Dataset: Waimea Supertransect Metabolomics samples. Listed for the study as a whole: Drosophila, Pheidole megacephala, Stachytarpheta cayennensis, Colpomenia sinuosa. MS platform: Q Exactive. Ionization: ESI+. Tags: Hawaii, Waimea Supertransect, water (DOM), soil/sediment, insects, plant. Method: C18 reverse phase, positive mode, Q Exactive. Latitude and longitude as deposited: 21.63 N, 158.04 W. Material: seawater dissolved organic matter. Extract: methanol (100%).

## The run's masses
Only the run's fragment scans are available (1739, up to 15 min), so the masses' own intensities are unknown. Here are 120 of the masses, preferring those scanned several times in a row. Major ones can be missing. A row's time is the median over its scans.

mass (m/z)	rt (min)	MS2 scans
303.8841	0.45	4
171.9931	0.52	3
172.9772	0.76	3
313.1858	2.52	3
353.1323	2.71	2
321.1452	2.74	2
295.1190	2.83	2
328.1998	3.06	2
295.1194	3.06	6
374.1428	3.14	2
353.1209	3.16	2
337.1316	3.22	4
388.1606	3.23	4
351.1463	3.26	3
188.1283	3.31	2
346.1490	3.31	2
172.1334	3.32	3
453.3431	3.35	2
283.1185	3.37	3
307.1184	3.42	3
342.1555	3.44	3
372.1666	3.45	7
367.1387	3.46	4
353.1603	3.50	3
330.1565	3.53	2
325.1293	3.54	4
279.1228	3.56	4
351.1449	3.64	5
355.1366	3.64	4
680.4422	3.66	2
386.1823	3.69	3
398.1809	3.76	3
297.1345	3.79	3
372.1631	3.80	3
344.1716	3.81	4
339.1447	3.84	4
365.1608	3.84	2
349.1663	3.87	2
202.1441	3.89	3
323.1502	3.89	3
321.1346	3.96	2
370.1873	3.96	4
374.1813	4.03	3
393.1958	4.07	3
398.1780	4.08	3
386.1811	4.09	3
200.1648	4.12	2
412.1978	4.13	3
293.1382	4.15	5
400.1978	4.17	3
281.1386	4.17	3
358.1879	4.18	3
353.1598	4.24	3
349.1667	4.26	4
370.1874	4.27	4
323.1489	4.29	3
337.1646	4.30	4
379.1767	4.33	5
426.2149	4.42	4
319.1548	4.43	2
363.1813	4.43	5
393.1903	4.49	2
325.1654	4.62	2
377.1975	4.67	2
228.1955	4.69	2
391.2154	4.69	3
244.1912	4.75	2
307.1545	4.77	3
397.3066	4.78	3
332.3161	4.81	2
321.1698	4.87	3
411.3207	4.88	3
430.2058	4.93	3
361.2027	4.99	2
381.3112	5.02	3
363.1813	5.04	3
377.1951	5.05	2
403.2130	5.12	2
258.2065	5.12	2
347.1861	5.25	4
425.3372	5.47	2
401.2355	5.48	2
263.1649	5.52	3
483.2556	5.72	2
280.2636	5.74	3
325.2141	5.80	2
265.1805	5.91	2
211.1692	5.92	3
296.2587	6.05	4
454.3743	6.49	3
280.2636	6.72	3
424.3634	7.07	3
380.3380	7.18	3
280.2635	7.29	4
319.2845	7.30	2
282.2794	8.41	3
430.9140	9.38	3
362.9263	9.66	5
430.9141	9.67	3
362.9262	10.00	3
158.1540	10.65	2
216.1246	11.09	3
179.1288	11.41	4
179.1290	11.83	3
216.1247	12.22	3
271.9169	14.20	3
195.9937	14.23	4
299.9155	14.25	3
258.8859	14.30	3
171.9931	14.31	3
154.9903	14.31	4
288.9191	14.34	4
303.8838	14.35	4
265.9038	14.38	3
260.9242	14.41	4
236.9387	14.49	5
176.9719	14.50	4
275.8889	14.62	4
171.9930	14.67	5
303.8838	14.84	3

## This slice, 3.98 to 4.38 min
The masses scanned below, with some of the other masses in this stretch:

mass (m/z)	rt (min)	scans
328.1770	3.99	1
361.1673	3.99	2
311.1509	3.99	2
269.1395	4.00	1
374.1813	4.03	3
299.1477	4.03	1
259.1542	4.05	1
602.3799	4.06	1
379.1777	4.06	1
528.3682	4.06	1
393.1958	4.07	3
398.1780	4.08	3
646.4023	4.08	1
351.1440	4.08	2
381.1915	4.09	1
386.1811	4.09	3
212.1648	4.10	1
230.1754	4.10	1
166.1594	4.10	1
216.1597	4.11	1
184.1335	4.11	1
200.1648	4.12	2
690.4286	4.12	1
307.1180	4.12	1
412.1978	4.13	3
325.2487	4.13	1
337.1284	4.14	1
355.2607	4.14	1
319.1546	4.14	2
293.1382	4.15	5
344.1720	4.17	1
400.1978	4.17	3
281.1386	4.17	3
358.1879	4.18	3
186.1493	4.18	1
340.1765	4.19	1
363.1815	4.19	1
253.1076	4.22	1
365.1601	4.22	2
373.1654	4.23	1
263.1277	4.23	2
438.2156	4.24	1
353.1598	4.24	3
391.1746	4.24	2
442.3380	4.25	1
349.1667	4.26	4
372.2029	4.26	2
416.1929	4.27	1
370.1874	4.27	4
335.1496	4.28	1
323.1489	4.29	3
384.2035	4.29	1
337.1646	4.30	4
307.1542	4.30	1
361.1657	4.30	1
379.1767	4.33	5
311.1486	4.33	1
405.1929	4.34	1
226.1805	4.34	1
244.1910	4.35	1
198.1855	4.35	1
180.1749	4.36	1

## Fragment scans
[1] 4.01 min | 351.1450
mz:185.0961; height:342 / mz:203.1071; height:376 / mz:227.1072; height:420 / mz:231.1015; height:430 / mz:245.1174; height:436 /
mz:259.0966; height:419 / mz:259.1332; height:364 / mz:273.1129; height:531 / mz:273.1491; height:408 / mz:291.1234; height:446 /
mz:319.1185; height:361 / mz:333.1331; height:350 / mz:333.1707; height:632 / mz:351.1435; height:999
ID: Ion C18H23O7+, likely [M+H]+ of C18H22O7; structure open. Estimated probability 0.87.
Fragment ions: m/z 351.1435 C18H23O7+ precursor; m/z 333.1331 C18H21O6+ (H2O lost); m/z 319.1185 C17H19O6+ (CH4O lost); m/z 291.1234 C16H19O5+ (C2H4O2 lost); m/z 273.1491 C17H21O3+ (CH2O4 lost); m/z 273.1129 C16H17O4+ (C2H6O3 lost); m/z 259.1332 C16H19O3+ (C2H4O4 lost); m/z 259.0966 C15H15O4+ (C3H8O3 lost); m/z 245.1174 C15H17O3+; m/z 231.1015 C14H15O3+; m/z 227.1072 C15H15O2+; m/z 203.1071 C13H15O2+; m/z 185.0961 C13H13O+

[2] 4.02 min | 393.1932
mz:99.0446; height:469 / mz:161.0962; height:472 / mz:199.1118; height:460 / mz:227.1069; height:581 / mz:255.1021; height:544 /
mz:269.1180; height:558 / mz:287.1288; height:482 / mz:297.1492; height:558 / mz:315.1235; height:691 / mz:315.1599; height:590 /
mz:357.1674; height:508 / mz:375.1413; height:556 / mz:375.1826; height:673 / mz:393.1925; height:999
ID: Ion C21H29O7+, likely [M+H]+ of C21H28O7; structure open. Estimated probability 0.83.
Fragment ions: m/z 393.1925 C21H29O7+ precursor; m/z 375.1826 C21H27O6+ (H2O lost); m/z 315.1599 C19H23O4+ (C2H6O3 lost); m/z 315.1235 C18H19O5+; m/z 297.1492 C19H21O3+; m/z 287.1288 C17H19O4+; m/z 227.1069 C15H15O2+; m/z 199.1118 C14H15O+; m/z 161.0962 C11H13O+; m/z 99.0446 C5H7O2+

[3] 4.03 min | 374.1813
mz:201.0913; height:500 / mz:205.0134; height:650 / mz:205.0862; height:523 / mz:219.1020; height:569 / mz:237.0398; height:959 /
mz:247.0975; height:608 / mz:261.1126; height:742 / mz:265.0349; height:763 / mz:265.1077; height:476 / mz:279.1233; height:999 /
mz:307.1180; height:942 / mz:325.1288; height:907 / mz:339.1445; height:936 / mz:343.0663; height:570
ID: Composition C17H28NO8+; not identified further. Estimated probability 0.99.
Fragment ions: m/z 339.1445 C17H23O7+ (H2O + NH3 lost); m/z 325.1288 C16H21O7+; m/z 307.1180 C16H19O6+; m/z 279.1233 C15H19O5+; m/z 265.1077 C14H17O5+; m/z 261.1126 C15H17O4+; m/z 247.0975 C14H15O4+; m/z 205.0862 C12H13O3+; m/z 201.0913 C13H13O2+

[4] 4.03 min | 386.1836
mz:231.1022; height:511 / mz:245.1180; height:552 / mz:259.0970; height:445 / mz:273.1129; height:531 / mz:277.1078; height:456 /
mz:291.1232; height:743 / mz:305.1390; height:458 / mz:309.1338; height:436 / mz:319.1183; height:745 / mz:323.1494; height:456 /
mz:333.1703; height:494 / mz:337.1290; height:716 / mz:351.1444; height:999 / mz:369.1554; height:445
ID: Ion C18H28NO8+, likely [M+NH4]+ of C18H24O8; structure open. Estimated probability 0.97.
Fragment ions: m/z 369.1554 C18H25O8+ (NH3 lost); m/z 351.1444 C18H23O7+ (H2O + NH3 lost); m/z 337.1290 C17H21O7+; m/z 323.1494 C17H23O6+ (CH5NO2 lost); m/z 319.1183 C17H19O6+; m/z 309.1338 C16H21O6+ (C2H7NO2 lost); m/z 305.1390 C17H21O5+; m/z 291.1232 C16H19O5+; m/z 277.1078 C15H17O5+; m/z 273.1129 C16H17O4+; m/z 259.0970 C15H15O4+; m/z 245.1180 C15H17O3+

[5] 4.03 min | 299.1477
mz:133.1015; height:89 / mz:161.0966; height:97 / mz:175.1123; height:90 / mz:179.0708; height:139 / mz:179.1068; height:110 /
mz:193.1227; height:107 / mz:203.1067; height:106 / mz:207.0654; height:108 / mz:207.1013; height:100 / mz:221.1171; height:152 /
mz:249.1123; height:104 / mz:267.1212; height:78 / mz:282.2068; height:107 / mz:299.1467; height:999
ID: Probably not a sample metabolite as such: calcium adduct ion, CaC9H27N2O6+. Estimated probability 0.51.

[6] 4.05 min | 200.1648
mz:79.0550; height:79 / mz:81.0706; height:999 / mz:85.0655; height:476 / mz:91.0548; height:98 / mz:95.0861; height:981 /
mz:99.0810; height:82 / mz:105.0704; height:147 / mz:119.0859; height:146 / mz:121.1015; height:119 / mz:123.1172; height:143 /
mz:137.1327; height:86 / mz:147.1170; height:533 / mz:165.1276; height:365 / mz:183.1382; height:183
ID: Composition C11H22NO2+; not identified further. Estimated probability 0.96.
Fragment ions: m/z 183.1382 C11H19O2+ (NH3 lost); m/z 165.1276 C11H17O+ (H2O + NH3 lost); m/z 147.1170 C11H15+ (2 H2O + NH3 lost); m/z 137.1327 C10H17+ (CH5NO2 lost); m/z 123.1172 C9H15+ (C2H7NO2 lost); m/z 121.1015 C9H13+; m/z 119.0859 C9H11+; m/z 105.0704 C8H9+; m/z 99.0810 C6H11O+; m/z 95.0861 C7H11+; m/z 91.0548 C7H7+; m/z 85.0655 C5H9O+; m/z 81.0706 C6H9+; m/z 79.0550 C6H7+

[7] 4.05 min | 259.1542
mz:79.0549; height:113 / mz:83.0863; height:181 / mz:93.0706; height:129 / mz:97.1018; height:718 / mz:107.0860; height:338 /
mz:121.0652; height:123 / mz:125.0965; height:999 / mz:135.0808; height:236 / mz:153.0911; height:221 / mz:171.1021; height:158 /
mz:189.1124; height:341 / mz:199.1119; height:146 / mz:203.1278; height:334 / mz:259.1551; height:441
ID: Composition C13H23O5+; not identified further. Estimated probability 1.00.
Fragment ions: m/z 259.1551 C13H23O5+ precursor; m/z 203.1278 C10H19O4+ (C3H4O lost); m/z 189.1124 C9H17O4+ (C4H6O lost); m/z 171.1021 C9H15O3+ (C4H8O2 lost); m/z 153.0911 C9H13O2+; m/z 135.0808 C9H11O+; m/z 125.0965 C8H13O+; m/z 121.0652 C8H9O+; m/z 107.0860 C8H11+; m/z 97.1018 C7H13+; m/z 93.0706 C7H9+; m/z 83.0863 C6H11+; m/z 79.0549 C6H7+

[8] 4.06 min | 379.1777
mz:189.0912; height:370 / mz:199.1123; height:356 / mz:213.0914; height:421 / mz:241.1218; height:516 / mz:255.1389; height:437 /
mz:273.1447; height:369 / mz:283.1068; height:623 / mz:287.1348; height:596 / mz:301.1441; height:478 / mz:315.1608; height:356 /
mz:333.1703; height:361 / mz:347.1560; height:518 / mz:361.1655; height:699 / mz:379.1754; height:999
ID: Composition C20H27O7+; not identified further. A better scan would help confirm this. Estimated probability 0.94.
Fragment ions: m/z 379.1754 C20H27O7+ precursor; m/z 361.1655 C20H25O6+ (H2O lost); m/z 333.1703 C19H25O5+ (CH2O2 lost); m/z 315.1608 C19H23O4+ (CH2O2 + H2O lost); m/z 301.1441 C18H21O4+ (C2H6O3 lost); m/z 255.1389 C17H19O2+; m/z 241.1218 C16H17O2+; m/z 213.0914 C14H13O2+; m/z 199.1123 C14H15O+; m/z 189.0912 C12H13O2+

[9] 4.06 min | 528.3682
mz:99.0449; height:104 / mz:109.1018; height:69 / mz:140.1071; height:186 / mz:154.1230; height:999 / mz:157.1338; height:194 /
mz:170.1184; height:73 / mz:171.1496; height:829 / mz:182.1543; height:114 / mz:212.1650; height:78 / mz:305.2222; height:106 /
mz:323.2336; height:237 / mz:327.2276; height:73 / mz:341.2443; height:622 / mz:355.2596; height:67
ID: By mass alone: 109.1018 C8H13+, 99.0449 C5H7O2+.

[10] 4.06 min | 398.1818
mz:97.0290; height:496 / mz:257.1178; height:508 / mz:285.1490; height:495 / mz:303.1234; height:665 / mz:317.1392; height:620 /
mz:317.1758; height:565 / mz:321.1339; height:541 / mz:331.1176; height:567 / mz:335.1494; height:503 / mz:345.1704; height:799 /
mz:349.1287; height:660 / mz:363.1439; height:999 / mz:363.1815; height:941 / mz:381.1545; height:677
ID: Ion C19H28NO8+, likely [M+NH4]+ of C19H24O8; structure open. Estimated probability 0.96.
Fragment ions: m/z 381.1545 C19H25O8+ (NH3 lost); m/z 363.1439 C19H23O7+ (H2O + NH3 lost); m/z 349.1287 C18H21O7+; m/z 335.1494 C18H23O6+ (CH5NO2 lost); m/z 331.1176 C18H19O6+; m/z 321.1339 C17H21O6+ (C2H7NO2 lost); m/z 317.1392 C18H21O5+; m/z 303.1234 C17H19O5+; m/z 285.1490 C18H21O3+; m/z 257.1178 C16H17O3+; m/z 97.0290 C5H5O2+

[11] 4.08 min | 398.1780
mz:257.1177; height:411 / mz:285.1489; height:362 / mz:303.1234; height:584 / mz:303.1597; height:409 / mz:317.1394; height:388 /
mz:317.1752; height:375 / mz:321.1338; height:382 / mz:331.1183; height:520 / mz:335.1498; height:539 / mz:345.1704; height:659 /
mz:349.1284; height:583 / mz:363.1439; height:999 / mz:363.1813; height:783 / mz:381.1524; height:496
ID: Tentative composition C17H29NNaO8+. This ion alone may not settle the call. Estimated probability 0.55.
Fragment ions: m/z 381.1524 C17H26NaO8+ (NH3 lost); m/z 335.1498 C16H24NaO6+ (CH5NO2 lost); m/z 303.1597 C16H24NaO4+ (CH5NO4 lost)

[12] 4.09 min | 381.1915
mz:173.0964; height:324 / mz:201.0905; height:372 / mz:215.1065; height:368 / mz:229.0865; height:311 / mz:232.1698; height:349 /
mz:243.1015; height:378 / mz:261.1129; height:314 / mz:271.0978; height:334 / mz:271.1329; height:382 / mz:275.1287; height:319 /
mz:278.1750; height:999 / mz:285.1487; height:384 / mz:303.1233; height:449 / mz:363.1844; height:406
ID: Ion C20H29O7+, likely [M+H]+ of C20H28O7; structure open. Estimated probability 0.92.
Fragment ions: m/z 363.1844 C20H27O6+ (H2O lost); m/z 303.1233 C17H19O5+; m/z 285.1487 C18H21O3+; m/z 275.1287 C16H19O4+; m/z 271.1329 C17H19O3+; m/z 261.1129 C15H17O4+; m/z 215.1065 C14H15O2+; m/z 173.0964 C12H13O+

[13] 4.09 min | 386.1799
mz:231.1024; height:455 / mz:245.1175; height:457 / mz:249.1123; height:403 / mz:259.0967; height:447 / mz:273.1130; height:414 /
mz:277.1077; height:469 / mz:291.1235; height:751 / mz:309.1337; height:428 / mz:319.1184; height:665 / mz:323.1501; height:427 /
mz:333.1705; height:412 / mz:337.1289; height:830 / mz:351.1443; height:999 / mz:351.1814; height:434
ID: Ion C18H28NO8+, likely [M+NH4]+ of C18H24O8; structure open. Estimated probability 0.97.
Fragment ions: m/z 351.1443 C18H23O7+ (H2O + NH3 lost); m/z 337.1289 C17H21O7+; m/z 323.1501 C17H23O6+ (CH5NO2 lost); m/z 319.1184 C17H19O6+; m/z 309.1337 C16H21O6+ (C2H7NO2 lost); m/z 291.1235 C16H19O5+; m/z 277.1077 C15H17O5+; m/z 273.1130 C16H17O4+; m/z 259.0967 C15H15O4+; m/z 249.1123 C14H17O4+; m/z 245.1175 C15H17O3+

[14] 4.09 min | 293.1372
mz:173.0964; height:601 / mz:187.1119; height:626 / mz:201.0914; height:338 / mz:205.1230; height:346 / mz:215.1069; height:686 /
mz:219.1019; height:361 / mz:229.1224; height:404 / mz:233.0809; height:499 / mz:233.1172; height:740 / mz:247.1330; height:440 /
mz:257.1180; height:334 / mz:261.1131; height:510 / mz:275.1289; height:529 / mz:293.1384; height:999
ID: Composition C16H21O5+; not identified further. Estimated probability 1.00.
Fragment ions: m/z 293.1384 C16H21O5+ precursor; m/z 275.1289 C16H19O4+ (H2O lost); m/z 261.1131 C15H17O4+ (CH4O lost); m/z 257.1180 C16H17O3+ (2 H2O lost); m/z 247.1330 C15H19O3+ (CH2O2 lost); m/z 233.1172 C14H17O3+ (C2H4O2 lost); m/z 233.0809 C13H13O4+ (C3H8O lost); m/z 229.1224 C15H17O2+ (CH2O2 + H2O lost); m/z 219.1019 C13H15O3+ (C3H6O2 lost); m/z 215.1069 C14H15O2+ (C2H6O3 lost); m/z 205.1230 C13H17O2+ (C3H4O3 lost); m/z 201.0914 C13H13O2+ (C3H8O3 lost); m/z 187.1119 C13H15O+; m/z 173.0964 C12H13O+

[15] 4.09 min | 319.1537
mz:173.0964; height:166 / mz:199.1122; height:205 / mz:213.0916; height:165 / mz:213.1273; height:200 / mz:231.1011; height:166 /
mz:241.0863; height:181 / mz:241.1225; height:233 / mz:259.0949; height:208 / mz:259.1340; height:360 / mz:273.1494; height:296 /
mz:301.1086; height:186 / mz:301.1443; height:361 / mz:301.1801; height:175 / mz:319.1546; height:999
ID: Composition C18H23O5+; not identified further. Estimated probability 1.00.
Fragment ions: m/z 319.1546 C18H23O5+ precursor; m/z 301.1443 C18H21O4+ (H2O lost); m/z 273.1494 C17H21O3+ (CH2O2 lost); m/z 259.1340 C16H19O3+ (C2H4O2 lost); m/z 241.1225 C16H17O2+ (C2H6O3 lost); m/z 241.0863 C15H13O3+; m/z 231.1011 C14H15O3+ (C4H8O2 lost); m/z 213.1273 C15H17O+; m/z 213.0916 C14H13O2+; m/z 199.1122 C14H15O+; m/z 173.0964 C12H13O+

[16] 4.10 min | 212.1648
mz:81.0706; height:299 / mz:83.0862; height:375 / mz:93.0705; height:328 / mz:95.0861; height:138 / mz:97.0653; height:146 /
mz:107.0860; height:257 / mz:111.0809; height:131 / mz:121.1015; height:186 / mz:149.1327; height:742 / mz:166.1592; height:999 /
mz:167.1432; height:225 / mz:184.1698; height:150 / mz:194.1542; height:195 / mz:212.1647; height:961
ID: Composition C12H22NO2+; not identified further. Estimated probability 1.00.
Fragment ions: m/z 212.1647 C12H22NO2+ precursor; m/z 194.1542 C12H20NO+ (H2O lost); m/z 184.1698 C11H22NO+ (CO lost); m/z 167.1432 C11H19O+ (CH3NO lost); m/z 166.1592 C11H20N+ (CH2O2 lost); m/z 149.1327 C11H17+ (CH5NO2 lost); m/z 121.1015 C9H13+ (C3H9NO2 lost); m/z 111.0809 C7H11O+; m/z 107.0860 C8H11+; m/z 97.0653 C6H9O+; m/z 95.0861 C7H11+; m/z 93.0705 C7H9+; m/z 83.0862 C6H11+; m/z 81.0706 C6H9+

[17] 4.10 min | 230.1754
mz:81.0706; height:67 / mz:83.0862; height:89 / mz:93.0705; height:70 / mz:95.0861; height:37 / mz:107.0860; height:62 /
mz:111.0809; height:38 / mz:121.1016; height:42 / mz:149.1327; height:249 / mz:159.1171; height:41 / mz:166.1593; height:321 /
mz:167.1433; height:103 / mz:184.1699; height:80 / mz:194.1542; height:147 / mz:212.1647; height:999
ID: Ion C12H24NO3+, likely [M+H]+ of C12H23NO3; structure open. Estimated probability 0.98. Likely class: Fatty Acyls.
Fragment ions: m/z 212.1647 C12H22NO2+ (H2O lost); m/z 194.1542 C12H20NO+ (2 H2O lost); m/z 184.1699 C11H22NO+ (CH2O2 lost); m/z 167.1433 C11H19O+ (CH5NO2 lost); m/z 166.1593 C11H20N+ (CH2O2 + H2O lost); m/z 159.1171 C12H15+; m/z 149.1327 C11H17+; m/z 121.1016 C9H13+; m/z 107.0860 C8H11+; m/z 93.0705 C7H9+; m/z 83.0862 C6H11+; m/z 81.0706 C6H9+
Possible structures for C12H23NO3 [M+H]+ (probability): 12-amino-12-oxododecanoic acid, NC(=O)CCCCCCCCCCC(=O)O (in silico) 0.21; not listed 0.79

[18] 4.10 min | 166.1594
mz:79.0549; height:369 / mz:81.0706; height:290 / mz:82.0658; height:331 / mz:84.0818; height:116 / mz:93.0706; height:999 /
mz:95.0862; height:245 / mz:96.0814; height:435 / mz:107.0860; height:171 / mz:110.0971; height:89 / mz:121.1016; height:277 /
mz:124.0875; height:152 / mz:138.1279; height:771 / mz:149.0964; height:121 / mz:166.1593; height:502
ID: Composition C11H20N+; not identified further. May be an in-source fragment. Estimated probability 0.98.
Fragment ions: m/z 166.1593 C11H20N+ precursor; m/z 138.1279 C9H16N+ (C2H4 lost); m/z 121.1016 C9H13+ (C2H7N lost); m/z 110.0971 C7H12N+ (C4H8 lost); m/z 107.0860 C8H11+ (C3H9N lost); m/z 96.0814 C6H10N+ (C5H10 lost); m/z 95.0862 C7H11+ (C4H9N lost); m/z 93.0706 C7H9+ (C4H11N lost); m/z 84.0818 C5H10N+ (C6H10 lost); m/z 82.0658 C5H8N+ (C6H12 lost); m/z 81.0706 C6H9+ (C5H11N lost); m/z 79.0549 C6H7+ (C5H13N lost)

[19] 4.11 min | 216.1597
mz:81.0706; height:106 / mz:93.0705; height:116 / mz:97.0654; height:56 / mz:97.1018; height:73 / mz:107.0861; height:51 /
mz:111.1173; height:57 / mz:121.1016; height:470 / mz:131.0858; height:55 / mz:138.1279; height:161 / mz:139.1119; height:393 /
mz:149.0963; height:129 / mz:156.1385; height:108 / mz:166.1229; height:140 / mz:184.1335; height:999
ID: Ion C11H22NO3+, likely [M+H]+ of C11H21NO3; structure open. Estimated probability 1.00.
Fragment ions: m/z 184.1335 C10H18NO2+ (CH4O lost); m/z 166.1229 C10H16NO+; m/z 156.1385 C9H18NO+ (C2H4O2 lost); m/z 149.0963 C10H13O+; m/z 139.1119 C9H15O+ (C2H7NO2 lost); m/z 138.1279 C9H16N+ (C2H6O3 lost); m/z 131.0858 C10H11+; m/z 121.1016 C9H13+; m/z 111.1173 C8H15+; m/z 107.0861 C8H11+; m/z 97.1018 C7H13+; m/z 97.0654 C6H9O+; m/z 93.0705 C7H9+; m/z 81.0706 C6H9+

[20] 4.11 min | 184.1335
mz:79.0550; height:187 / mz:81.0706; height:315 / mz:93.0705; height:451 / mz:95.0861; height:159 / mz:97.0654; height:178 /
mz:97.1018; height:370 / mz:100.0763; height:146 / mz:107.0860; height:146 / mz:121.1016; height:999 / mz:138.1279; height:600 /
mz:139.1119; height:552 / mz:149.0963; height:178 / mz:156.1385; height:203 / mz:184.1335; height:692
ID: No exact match. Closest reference: Sebacic acid, O=C(O)CCCCCCCCC(=O)O ([M+H-H2O]+ 185.1172), shifted by -0.9840 (+HN -O). Ion formula C10H18NO2+. The formula is firmer than the structure.
Fragment ions: m/z 184.1335 C10H18NO2+ precursor; m/z 156.1385 C9H18NO+ (CO lost); m/z 149.0963 C10H13O+ (H2O + NH3 lost); m/z 139.1119 C9H15O+ (CH3NO lost); m/z 138.1279 C9H16N+ (CH2O2 lost); m/z 121.1016 C9H13+ (CH5NO2 lost); m/z 107.0860 C8H11+ (C2H7NO2 lost); m/z 97.1018 C7H13+ (C3H5NO2 lost); m/z 97.0654 C6H9O+ (C4H9NO lost); m/z 95.0861 C7H11+ (C3H7NO2 lost); m/z 93.0705 C7H9+ (C3H9NO2 lost); m/z 81.0706 C6H9+; m/z 79.0550 C6H7+

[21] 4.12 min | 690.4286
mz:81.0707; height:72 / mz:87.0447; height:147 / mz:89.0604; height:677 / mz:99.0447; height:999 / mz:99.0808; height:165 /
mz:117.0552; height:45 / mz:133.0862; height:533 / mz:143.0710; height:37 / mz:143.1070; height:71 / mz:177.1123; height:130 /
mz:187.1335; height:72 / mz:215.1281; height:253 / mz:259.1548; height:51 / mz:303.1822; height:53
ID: Ion C31H64NO15+, likely [M+NH4]+ of C31H60O15; structure open. Estimated probability 0.98.
Fragment ions: m/z 303.1822 C15H27O6+; m/z 259.1548 C13H23O5+; m/z 215.1281 C11H19O4+; m/z 187.1335 C10H19O3+; m/z 177.1123 C8H17O4+; m/z 143.1070 C8H15O2+; m/z 133.0862 C6H13O3+; m/z 117.0552 C5H9O3+; m/z 99.0808 C6H11O+; m/z 99.0447 C5H7O2+; m/z 89.0604 C4H9O2+; m/z 87.0447 C4H7O2+; m/z 81.0707 C6H9+
Possible structures for C31H60O15 [M+NH4]+ (probability): C#CCOCCOCCOCCOCCOCCOCCOCCOCCOCCOCCOCCOCCOCCOCCO 0.19; C=CC(=O)OCCOCCOCCOCCOCCOCCOCCOCCOCCOCCOCCOCCOCCOCC 0.06; not listed 0.75

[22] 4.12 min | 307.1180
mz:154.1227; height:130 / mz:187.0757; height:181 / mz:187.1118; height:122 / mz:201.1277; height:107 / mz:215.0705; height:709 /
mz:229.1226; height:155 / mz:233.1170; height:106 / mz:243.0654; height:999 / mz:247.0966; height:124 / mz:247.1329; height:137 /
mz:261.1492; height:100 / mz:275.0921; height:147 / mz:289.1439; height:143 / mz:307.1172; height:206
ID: Composition C16H19O6+; not identified further. Estimated probability 0.99.
Fragment ions: m/z 307.1172 C16H19O6+ precursor; m/z 275.0921 C15H15O5+ (CH4O lost); m/z 247.0966 C14H15O4+ (C2H4O2 lost); m/z 243.0654 C14H11O4+; m/z 233.1170 C14H17O3+ (C2H2O3 lost); m/z 229.1226 C15H17O2+ (CH2O4 lost); m/z 215.0705 C13H11O3+ (C3H8O3 lost); m/z 201.1277 C14H17O+; m/z 187.1118 C13H15O+; m/z 187.0757 C12H11O2+

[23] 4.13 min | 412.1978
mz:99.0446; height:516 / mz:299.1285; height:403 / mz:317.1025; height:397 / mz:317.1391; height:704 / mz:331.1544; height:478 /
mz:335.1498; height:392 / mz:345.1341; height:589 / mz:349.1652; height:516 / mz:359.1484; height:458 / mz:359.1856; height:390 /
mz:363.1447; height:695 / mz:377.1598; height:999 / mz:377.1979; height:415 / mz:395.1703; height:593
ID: Ion C20H30NO8+, likely [M+NH4]+ of C20H26O8; structure open. Estimated probability 0.97.
Fragment ions: m/z 395.1703 C20H27O8+ (NH3 lost); m/z 377.1598 C20H25O7+ (H2O + NH3 lost); m/z 363.1447 C19H23O7+; m/z 359.1484 C20H23O6+ (2 H2O + NH3 lost); m/z 349.1652 C19H25O6+ (CH5NO2 lost); m/z 345.1341 C19H21O6+; m/z 335.1498 C18H23O6+ (C2H7NO2 lost); m/z 331.1544 C19H23O5+; m/z 317.1391 C18H21O5+; m/z 317.1025 C17H17O6+; m/z 299.1285 C18H19O4+; m/z 99.0446 C5H7O2+

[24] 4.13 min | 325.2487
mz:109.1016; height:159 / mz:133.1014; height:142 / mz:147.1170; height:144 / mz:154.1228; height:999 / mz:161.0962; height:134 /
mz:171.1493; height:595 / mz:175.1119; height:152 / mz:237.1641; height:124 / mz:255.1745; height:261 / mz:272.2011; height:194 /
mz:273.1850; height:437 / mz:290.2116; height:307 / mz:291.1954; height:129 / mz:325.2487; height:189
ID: Ion C18H33N2O3+, likely [M+H]+ of C18H32N2O3; structure open. A better scan would help confirm this. Estimated probability 0.79.
Fragment ions: m/z 325.2487 C18H33N2O3+ precursor; m/z 290.2116 C18H28NO2+ (H2O + NH3 lost); m/z 272.2011 C18H26NO+ (2 H2O + NH3 lost); m/z 175.1119 C12H15O+; m/z 171.1493 C9H19N2O+; m/z 161.0962 C11H13O+; m/z 154.1228 C9H16NO+; m/z 147.1170 C11H15+; m/z 133.1014 C10H13+; m/z 109.1016 C8H13+

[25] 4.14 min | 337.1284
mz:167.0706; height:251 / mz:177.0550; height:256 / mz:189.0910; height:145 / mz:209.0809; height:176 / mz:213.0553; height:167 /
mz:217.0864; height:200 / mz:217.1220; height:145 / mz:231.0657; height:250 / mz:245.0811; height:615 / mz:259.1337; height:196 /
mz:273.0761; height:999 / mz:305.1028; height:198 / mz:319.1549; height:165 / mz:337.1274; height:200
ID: Tentative composition C17H21O7+. Estimated probability 0.79.
Fragment ions: m/z 337.1274 C17H21O7+ precursor; m/z 305.1028 C16H17O6+ (CH4O lost); m/z 273.0761 C15H13O5+; m/z 259.1337 C16H19O3+ (CH2O4 lost); m/z 245.0811 C14H13O4+ (C3H8O3 lost); m/z 231.0657 C13H11O4+; m/z 217.1220 C14H17O2+; m/z 217.0864 C13H13O3+; m/z 209.0809 C11H13O4+; m/z 189.0910 C12H13O2+; m/z 177.0550 C10H9O3+; m/z 167.0706 C9H11O3+

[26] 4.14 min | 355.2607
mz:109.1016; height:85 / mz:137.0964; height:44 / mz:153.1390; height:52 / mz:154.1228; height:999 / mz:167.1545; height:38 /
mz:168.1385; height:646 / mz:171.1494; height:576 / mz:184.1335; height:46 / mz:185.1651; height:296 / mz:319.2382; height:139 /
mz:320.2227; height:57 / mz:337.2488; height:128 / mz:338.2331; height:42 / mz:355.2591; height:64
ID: Ion C19H35N2O4+, likely [M+H]+ of C19H34N2O4; structure open. Estimated probability 0.87.
Fragment ions: m/z 355.2591 C19H35N2O4+ precursor; m/z 338.2331 C19H32NO4+ (NH3 lost); m/z 337.2488 C19H33N2O3+ (H2O lost); m/z 320.2227 C19H30NO3+ (H2O + NH3 lost); m/z 319.2382 C19H31N2O2+ (2 H2O lost); m/z 185.1651 C10H21N2O+; m/z 184.1335 C10H18NO2+; m/z 171.1494 C9H19N2O+; m/z 168.1385 C10H18NO+; m/z 154.1228 C9H16NO+; m/z 153.1390 C9H17N2+; m/z 137.0964 C9H13O+; m/z 109.1016 C8H13+

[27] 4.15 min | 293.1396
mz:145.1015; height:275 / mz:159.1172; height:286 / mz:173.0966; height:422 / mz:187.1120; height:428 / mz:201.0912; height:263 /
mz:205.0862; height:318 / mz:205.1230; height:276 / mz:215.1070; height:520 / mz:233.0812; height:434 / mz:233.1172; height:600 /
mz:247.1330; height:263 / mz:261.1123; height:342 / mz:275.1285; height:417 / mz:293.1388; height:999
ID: Composition C16H21O5+; not identified further. Estimated probability 1.00.
Fragment ions: m/z 293.1388 C16H21O5+ precursor; m/z 275.1285 C16H19O4+ (H2O lost); m/z 261.1123 C15H17O4+ (CH4O lost); m/z 247.1330 C15H19O3+ (CH2O2 lost); m/z 233.1172 C14H17O3+ (C2H4O2 lost); m/z 233.0812 C13H13O4+ (C3H8O lost); m/z 215.1070 C14H15O2+ (C2H6O3 lost); m/z 205.1230 C13H17O2+ (C3H4O3 lost); m/z 205.0862 C12H13O3+ (C4H8O2 lost); m/z 201.0912 C13H13O2+ (C3H8O3 lost); m/z 187.1120 C13H15O+; m/z 173.0966 C12H13O+; m/z 159.1172 C12H15+; m/z 145.1015 C11H13+

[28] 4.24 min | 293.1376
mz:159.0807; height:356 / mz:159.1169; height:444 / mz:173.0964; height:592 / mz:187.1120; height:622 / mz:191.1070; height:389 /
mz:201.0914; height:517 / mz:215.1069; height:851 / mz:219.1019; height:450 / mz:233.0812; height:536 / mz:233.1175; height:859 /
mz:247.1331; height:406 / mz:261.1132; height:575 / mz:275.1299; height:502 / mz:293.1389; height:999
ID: Composition C16H21O5+; not identified further. Estimated probability 1.00.
Fragment ions: m/z 293.1389 C16H21O5+ precursor; m/z 275.1299 C16H19O4+ (H2O lost); m/z 261.1132 C15H17O4+ (CH4O lost); m/z 247.1331 C15H19O3+ (CH2O2 lost); m/z 233.1175 C14H17O3+ (C2H4O2 lost); m/z 233.0812 C13H13O4+ (C3H8O lost); m/z 219.1019 C13H15O3+ (C3H6O2 lost); m/z 215.1069 C14H15O2+ (C2H6O3 lost); m/z 201.0914 C13H13O2+ (C3H8O3 lost); m/z 191.1070 C12H15O2+; m/z 187.1120 C13H15O+; m/z 173.0964 C12H13O+; m/z 159.1169 C12H15+; m/z 159.0807 C11H11O+

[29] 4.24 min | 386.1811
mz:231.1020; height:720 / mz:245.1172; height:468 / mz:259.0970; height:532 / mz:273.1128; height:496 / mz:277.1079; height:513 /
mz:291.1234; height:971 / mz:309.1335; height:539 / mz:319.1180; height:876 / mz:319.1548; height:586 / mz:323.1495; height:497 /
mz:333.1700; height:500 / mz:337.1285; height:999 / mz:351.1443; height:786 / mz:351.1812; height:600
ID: Ion C18H28NO8+, likely [M+NH4]+ of C18H24O8; structure open. Estimated probability 0.98.
Fragment ions: m/z 351.1443 C18H23O7+ (H2O + NH3 lost); m/z 337.1285 C17H21O7+; m/z 323.1495 C17H23O6+ (CH5NO2 lost); m/z 319.1180 C17H19O6+; m/z 309.1335 C16H21O6+ (C2H7NO2 lost); m/z 291.1234 C16H19O5+; m/z 277.1079 C15H17O5+; m/z 273.1128 C16H17O4+; m/z 259.0970 C15H15O4+; m/z 245.1172 C15H17O3+

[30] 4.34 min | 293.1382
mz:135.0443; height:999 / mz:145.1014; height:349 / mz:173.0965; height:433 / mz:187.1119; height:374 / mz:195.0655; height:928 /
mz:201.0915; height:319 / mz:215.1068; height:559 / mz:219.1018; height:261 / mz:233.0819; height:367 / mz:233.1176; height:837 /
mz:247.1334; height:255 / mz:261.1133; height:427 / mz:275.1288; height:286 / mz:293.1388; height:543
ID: Composition C16H21O5+; not identified further. Estimated probability 0.99.
Fragment ions: m/z 293.1388 C16H21O5+ precursor; m/z 275.1288 C16H19O4+ (H2O lost); m/z 261.1133 C15H17O4+ (CH4O lost); m/z 247.1334 C15H19O3+ (CH2O2 lost); m/z 233.1176 C14H17O3+ (C2H4O2 lost); m/z 233.0819 C13H13O4+ (C3H8O lost); m/z 219.1018 C13H15O3+ (C3H6O2 lost); m/z 215.1068 C14H15O2+ (C2H6O3 lost); m/z 201.0915 C13H13O2+ (C3H8O3 lost); m/z 195.0655 C10H11O4+ (C6H10O lost); m/z 187.1119 C13H15O+; m/z 173.0965 C12H13O+; m/z 145.1014 C11H13+; m/z 135.0443 C8H7O2+

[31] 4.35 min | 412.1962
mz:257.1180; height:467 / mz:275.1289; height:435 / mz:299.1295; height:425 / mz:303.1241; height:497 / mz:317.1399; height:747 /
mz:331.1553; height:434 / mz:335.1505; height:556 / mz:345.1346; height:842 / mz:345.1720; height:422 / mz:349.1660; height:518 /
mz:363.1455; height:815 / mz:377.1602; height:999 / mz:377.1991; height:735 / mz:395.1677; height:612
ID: Ion C20H30NO8+, likely [M+NH4]+ of C20H26O8; structure open. Estimated probability 0.96.
Fragment ions: m/z 377.1602 C20H25O7+ (H2O + NH3 lost); m/z 363.1455 C19H23O7+; m/z 349.1660 C19H25O6+ (CH5NO2 lost); m/z 345.1346 C19H21O6+; m/z 335.1505 C18H23O6+ (C2H7NO2 lost); m/z 331.1553 C19H23O5+; m/z 317.1399 C18H21O5+; m/z 303.1241 C17H19O5+; m/z 299.1295 C18H19O4+; m/z 275.1289 C16H19O4+

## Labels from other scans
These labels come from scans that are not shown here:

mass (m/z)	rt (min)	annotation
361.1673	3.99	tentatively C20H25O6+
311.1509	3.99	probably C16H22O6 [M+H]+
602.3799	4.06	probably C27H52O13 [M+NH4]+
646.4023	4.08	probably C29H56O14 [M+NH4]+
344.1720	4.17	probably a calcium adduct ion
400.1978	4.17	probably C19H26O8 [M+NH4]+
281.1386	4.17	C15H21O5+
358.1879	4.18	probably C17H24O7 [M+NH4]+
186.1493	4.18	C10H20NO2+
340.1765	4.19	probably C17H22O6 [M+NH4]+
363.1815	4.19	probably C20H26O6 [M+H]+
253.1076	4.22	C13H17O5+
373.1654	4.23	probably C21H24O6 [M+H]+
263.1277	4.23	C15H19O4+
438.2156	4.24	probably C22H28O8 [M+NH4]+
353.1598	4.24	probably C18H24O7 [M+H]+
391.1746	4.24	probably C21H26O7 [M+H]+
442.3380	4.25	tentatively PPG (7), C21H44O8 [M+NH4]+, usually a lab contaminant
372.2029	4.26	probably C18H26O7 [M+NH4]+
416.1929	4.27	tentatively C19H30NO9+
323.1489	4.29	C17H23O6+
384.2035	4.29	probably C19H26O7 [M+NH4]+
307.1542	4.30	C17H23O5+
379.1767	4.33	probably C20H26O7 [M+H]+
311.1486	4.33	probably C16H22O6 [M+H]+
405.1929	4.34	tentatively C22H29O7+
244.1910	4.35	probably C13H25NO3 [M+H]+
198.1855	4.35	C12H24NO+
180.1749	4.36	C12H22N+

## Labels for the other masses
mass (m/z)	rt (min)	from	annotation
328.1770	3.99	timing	probably [M+NH4]+ of the molecule that gives 311.1509 (C16H22O6)
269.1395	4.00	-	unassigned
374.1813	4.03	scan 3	C17H28NO8+
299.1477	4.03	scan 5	probably a calcium adduct ion
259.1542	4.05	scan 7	C13H23O5+
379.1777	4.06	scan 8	probably C20H27O7+
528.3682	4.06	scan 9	unassigned
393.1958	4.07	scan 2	probably C21H28O7 [M+H]+
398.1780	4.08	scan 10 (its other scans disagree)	probably C19H24O8 [M+NH4]+
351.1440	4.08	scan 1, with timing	probably [M+H-H2O]+ of the molecule that gives 386.1811 (C18H24O8)
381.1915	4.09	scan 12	probably C20H28O7 [M+H]+
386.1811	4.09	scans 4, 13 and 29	probably C18H24O8 [M+NH4]+
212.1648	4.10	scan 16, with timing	probably [M+H-H2O]+ of the molecule that gives 230.1754 (C12H23NO3)
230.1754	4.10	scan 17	probably C12H23NO3 [M+H]+
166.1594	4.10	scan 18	C11H20N+
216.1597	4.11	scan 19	probably C11H21NO3 [M+H]+
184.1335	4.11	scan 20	C10H18NO2+
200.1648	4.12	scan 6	C11H22NO2+
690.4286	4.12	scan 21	probably C31H60O15 [M+NH4]+
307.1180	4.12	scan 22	C16H19O6+
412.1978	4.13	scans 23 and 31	probably C20H26O8 [M+NH4]+
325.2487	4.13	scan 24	probably C18H32N2O3 [M+H]+
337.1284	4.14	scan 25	tentatively C17H21O7+
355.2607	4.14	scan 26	probably C19H34N2O4 [M+H]+
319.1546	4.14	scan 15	C18H23O5+
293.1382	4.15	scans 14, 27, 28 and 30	C16H21O5+
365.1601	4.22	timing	probably [M+H-H2O]+ of the molecule that gives 400.1978 (C19H26O8)
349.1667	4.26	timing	probably [M+H-H2O]+ of the molecule that gives 384.2035 (C19H26O7)
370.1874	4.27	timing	probably [M+NH4]+ of the molecule that gives 353.1598 (C18H24O7)
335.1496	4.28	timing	probably [M+H-H2O]+ of the molecule that gives 353.1598 (C18H24O7)
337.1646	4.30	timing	probably [M+H-H2O]+ of the molecule that gives 372.2029 (C18H26O7)
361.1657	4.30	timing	probably [M+H-H2O]+ of the molecule that gives 379.1767 (C20H26O7)
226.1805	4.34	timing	probably [M+H-H2O]+ of the molecule that gives 244.1910 (C13H25NO3)

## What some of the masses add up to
- At 3.99 min, 2 masses probably come from one molecule, C16H22O6: 311.1509 [M+H]+ and 328.1770 [M+NH4]+.
- At 4.09 min, 2 masses probably come from one molecule, C18H24O8: 386.1811 [M+NH4]+ and 351.1440 [M+H-H2O]+.
- At 4.10 min, 2 masses probably come from one molecule, C12H23NO3: 230.1754 [M+H]+ and 212.1648 [M+H-H2O]+.
- At 4.17 min, 2 masses probably come from one molecule, C19H26O8: 400.1978 [M+NH4]+ and 365.1601 [M+H-H2O]+.
- At 4.24 min, 3 masses probably come from one molecule, C18H24O7: 353.1598 [M+H]+, 370.1874 [M+NH4]+ and 335.1496 [M+H-H2O]+.
- At 4.26 min, 2 masses probably come from one molecule, C18H26O7: 372.2029 [M+NH4]+ and 337.1646 [M+H-H2O]+.
- At 4.29 min, 2 masses probably come from one molecule, C19H26O7: 384.2035 [M+NH4]+ and 349.1667 [M+H-H2O]+.
- At 4.33 min, 2 masses probably come from one molecule, C20H26O7: 379.1767 [M+H]+ and 361.1657 [M+H-H2O]+.
- At 4.35 min, 2 masses probably come from one molecule, C13H25NO3: 244.1910 [M+H]+ and 226.1805 [M+H-H2O]+.